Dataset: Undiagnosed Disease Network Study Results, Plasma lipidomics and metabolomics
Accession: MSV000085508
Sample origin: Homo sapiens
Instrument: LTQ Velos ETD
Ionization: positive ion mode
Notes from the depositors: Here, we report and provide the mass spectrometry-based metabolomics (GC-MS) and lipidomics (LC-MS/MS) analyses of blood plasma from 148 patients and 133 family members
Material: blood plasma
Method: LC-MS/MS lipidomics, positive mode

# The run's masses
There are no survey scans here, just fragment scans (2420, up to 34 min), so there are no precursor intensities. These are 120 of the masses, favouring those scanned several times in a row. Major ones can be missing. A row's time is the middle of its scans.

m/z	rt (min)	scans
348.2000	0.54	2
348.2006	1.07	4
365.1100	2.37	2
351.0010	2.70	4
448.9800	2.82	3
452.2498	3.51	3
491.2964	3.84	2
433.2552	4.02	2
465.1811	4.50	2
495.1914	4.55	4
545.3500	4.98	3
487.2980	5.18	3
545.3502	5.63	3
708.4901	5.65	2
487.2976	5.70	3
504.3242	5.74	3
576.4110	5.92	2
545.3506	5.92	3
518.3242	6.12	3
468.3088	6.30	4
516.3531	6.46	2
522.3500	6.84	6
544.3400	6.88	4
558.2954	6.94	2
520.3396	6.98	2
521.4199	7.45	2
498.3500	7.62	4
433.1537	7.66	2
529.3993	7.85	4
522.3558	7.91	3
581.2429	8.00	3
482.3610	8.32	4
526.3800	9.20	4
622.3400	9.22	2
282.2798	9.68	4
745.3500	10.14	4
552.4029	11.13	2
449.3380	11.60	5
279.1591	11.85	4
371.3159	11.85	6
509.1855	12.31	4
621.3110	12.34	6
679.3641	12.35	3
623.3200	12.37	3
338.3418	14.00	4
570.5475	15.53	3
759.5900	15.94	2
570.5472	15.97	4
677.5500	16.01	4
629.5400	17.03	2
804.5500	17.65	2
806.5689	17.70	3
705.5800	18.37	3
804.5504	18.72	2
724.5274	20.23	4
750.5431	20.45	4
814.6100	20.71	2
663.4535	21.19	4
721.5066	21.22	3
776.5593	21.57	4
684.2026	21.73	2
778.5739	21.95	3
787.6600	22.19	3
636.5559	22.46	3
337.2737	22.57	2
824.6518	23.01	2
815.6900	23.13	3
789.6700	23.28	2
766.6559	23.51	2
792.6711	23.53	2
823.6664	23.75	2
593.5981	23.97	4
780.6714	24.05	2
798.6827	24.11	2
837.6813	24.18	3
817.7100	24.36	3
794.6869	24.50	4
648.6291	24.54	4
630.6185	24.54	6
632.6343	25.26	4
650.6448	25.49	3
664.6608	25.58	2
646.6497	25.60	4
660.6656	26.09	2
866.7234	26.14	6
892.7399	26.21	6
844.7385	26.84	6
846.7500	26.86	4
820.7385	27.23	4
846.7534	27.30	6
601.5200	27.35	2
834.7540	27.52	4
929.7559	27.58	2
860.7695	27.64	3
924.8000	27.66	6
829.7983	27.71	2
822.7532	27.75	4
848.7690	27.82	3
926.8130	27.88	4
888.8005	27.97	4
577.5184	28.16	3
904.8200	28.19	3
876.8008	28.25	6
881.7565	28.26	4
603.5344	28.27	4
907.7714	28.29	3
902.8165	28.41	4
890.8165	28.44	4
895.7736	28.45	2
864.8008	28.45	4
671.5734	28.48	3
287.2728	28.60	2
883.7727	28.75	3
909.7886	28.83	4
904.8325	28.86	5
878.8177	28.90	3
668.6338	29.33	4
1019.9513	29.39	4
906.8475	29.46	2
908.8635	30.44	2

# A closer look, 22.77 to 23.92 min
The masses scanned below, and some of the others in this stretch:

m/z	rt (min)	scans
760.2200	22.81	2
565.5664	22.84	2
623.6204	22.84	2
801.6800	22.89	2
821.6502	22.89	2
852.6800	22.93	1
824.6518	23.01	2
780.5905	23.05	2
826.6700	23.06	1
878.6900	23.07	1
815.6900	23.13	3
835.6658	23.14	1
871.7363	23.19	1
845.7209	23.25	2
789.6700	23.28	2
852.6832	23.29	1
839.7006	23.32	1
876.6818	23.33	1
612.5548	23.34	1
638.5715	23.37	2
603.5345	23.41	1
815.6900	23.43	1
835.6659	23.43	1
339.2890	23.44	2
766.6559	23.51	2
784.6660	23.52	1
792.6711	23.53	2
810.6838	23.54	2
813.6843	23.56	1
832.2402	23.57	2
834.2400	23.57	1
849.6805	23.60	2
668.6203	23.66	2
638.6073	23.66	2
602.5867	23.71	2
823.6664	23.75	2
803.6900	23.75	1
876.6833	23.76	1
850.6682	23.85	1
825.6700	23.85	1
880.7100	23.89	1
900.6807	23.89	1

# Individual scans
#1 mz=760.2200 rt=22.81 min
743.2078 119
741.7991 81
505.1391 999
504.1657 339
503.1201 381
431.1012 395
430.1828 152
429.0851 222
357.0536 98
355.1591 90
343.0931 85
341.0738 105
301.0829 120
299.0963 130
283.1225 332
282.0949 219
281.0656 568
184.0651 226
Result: Likely siloxane background ion. This scan alone may not settle the call. (p = 0.93)

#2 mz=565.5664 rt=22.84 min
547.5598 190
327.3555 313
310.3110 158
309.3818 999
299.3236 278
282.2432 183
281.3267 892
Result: Composition C36H73N2O2+; not identified further. This scan alone may not settle the call. Much of the strong signal is not assigned to this ion.

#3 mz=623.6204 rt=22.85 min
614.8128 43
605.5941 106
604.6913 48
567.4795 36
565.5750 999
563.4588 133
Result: Likely inorganic or metal-containing ion. This scan alone may not settle the call. (p = 0.78)

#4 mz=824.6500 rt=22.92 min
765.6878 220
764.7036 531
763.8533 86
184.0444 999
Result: Ion formula probably C48H91NO7P+. This scan alone may not settle the call.

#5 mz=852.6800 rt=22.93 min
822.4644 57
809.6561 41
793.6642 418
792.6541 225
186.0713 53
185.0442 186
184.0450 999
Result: Ion formula probably C50H95NO7P+. This scan alone may not settle the call.

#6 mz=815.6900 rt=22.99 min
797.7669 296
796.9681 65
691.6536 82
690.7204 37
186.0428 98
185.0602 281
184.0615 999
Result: Ion formula probably C47H94N2O6P+. What was isolated is the M+2 isotope of that ion.

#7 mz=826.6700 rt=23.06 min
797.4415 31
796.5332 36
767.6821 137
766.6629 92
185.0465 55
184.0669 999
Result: Ion formula probably C48H93NO7P+. This scan alone may not settle the call. Much of the strong signal is not assigned to this ion.

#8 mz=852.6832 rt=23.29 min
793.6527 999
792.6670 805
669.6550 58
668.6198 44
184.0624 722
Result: Ion formula probably C50H95NO7P+. This scan alone may not settle the call.

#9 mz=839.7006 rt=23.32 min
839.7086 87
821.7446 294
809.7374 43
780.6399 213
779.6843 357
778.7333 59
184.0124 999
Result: Ion formula probably C49H96N2O6P+. This scan alone may not settle the call.

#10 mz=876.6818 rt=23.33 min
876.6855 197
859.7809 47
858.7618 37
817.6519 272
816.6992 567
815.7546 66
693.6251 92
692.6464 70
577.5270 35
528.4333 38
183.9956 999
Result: Tentatively the lipid PC O-44:6 (C52H94NO7P, [M+H]+). This scan alone may not settle the call. (p = 0.67)

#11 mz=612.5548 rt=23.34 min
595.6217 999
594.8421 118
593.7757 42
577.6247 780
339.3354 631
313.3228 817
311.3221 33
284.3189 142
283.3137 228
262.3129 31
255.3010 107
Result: Ion formula probably C37H74NO5+. This scan alone may not settle the call.

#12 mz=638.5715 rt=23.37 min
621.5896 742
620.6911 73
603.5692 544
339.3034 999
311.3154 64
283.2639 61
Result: Composition C39H76NO5+; not identified further. This scan alone may not settle the call. Much of the strong signal is not assigned to this ion.

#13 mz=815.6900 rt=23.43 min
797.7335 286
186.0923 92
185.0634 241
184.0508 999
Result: Ion formula probably C47H94N2O6P+. What was isolated is the M+2 isotope of that ion.

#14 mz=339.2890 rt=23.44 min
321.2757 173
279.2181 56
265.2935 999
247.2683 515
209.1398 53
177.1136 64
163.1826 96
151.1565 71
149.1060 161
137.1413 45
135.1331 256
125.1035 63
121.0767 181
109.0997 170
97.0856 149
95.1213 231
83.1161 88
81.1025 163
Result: Composition C21H39O3+; not identified further. This scan alone may not settle the call.

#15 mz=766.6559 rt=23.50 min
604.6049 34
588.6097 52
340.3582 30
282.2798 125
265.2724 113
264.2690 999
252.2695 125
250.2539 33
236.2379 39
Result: Assigned ions: 282.2798 C18H36NO+, 264.2690 C18H34N+. Composition C46H88NO7+; not identified further. (p = 1.00) Likely class: Sphingolipids.

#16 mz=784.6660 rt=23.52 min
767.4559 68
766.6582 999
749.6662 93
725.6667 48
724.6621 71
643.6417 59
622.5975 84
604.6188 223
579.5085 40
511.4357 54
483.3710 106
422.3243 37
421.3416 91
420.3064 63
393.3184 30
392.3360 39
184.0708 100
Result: Losses from the precursor: H2O to 766.6582. Ion formula probably C46H90NO8+. (p = 0.82)

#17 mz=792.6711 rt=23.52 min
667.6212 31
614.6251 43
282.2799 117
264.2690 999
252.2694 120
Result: Likely the lipid HexCer 42:2;O2 (C48H91NO8, [M+H-H2O]+). (p = 0.82)

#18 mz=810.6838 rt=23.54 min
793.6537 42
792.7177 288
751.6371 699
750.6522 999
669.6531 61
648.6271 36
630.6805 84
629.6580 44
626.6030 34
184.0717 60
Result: Ion formula probably C48H92NO8+. This scan alone may not settle the call.

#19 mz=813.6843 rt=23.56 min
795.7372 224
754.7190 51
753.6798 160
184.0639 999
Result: Likely the lipid SM 42:2;O2 (C47H93N2O6P, [M+H]+). This scan alone may not settle the call. (p = 0.79)

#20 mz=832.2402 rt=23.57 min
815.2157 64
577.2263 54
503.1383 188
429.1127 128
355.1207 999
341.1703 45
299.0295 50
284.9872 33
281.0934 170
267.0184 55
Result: Likely siloxane background ion. This scan alone may not settle the call. (p = 0.93)

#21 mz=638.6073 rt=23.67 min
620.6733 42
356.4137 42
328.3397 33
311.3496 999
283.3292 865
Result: Ion formula probably C40H80NO4+. Much of the strong signal is not assigned to this ion.

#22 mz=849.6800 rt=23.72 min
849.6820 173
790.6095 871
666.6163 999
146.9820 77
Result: [M+Na]+ of SM 43:2;O2, C48H95N2O6P. (p = 0.99)

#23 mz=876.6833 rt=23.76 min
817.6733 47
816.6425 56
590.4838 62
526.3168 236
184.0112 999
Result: Ion formula probably C52H95NO7P+. This scan alone may not settle the call. Much of the strong signal is not assigned to this ion.

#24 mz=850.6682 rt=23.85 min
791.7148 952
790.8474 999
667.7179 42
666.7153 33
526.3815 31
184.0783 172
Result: Ion formula probably C50H93NO7P+. This scan alone may not settle the call. Much of the strong signal is not assigned to this ion.

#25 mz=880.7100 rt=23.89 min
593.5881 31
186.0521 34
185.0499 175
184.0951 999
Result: Ion formula probably C52H99NO7P+. This scan alone may not settle the call.

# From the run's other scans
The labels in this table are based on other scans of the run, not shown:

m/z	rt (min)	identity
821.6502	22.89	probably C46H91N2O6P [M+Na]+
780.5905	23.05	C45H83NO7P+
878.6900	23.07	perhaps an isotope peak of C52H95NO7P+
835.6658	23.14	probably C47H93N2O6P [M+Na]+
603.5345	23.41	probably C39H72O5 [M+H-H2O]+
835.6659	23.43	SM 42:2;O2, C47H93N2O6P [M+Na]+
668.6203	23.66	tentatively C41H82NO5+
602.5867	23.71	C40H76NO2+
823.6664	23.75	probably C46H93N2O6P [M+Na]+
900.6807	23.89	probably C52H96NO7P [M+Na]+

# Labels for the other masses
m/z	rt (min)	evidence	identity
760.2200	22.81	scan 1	probably a siloxane background ion
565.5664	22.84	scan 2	probably C36H73N2O2+ (the spectrum may be mixed)
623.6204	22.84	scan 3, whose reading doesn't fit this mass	unlabelled
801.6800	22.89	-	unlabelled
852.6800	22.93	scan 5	tentatively C50H95NO7P+
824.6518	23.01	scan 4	tentatively C48H91NO7P+
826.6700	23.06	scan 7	tentatively C48H93NO7P+ (the spectrum may be mixed)
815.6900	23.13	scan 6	perhaps an isotope peak of C47H94N2O6P+
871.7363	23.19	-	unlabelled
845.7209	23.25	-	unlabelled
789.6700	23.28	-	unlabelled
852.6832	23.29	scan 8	tentatively C50H95NO7P+
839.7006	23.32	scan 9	tentatively C49H96N2O6P+
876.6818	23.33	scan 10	tentatively PC O-44:6, C52H94NO7P [M+H]+
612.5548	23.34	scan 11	tentatively C37H74NO5+
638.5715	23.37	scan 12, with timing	probably [M+NH4]+ of the molecule that gives 603.5345 (C39H72O5)
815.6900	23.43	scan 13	perhaps an isotope peak of C47H94N2O6P+
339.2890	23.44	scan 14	probably C21H39O3+
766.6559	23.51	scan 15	C46H88NO7+
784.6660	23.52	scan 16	tentatively C46H90NO8+
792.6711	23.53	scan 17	likely HexCer 42:2;O2, C48H91NO8 [M+H-H2O]+
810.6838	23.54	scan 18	tentatively C48H92NO8+
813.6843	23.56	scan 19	likely SM 42:2;O2, C47H93N2O6P [M+H]+
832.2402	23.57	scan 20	probably a siloxane background ion
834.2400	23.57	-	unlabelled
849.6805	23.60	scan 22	SM 43:2;O2, C48H95N2O6P [M+Na]+
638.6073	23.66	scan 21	tentatively C40H80NO4+ (the spectrum may be mixed)
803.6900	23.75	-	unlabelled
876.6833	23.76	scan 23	tentatively C52H95NO7P+ (the spectrum may be mixed)
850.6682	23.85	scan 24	tentatively C50H93NO7P+ (the spectrum may be mixed)
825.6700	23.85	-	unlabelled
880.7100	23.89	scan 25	tentatively C52H99NO7P+

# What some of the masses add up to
- At 23.41 min, 2 masses probably come from one molecule, C39H72O5: 603.5345 [M+H-H2O]+ and 638.5715 [M+NH4]+.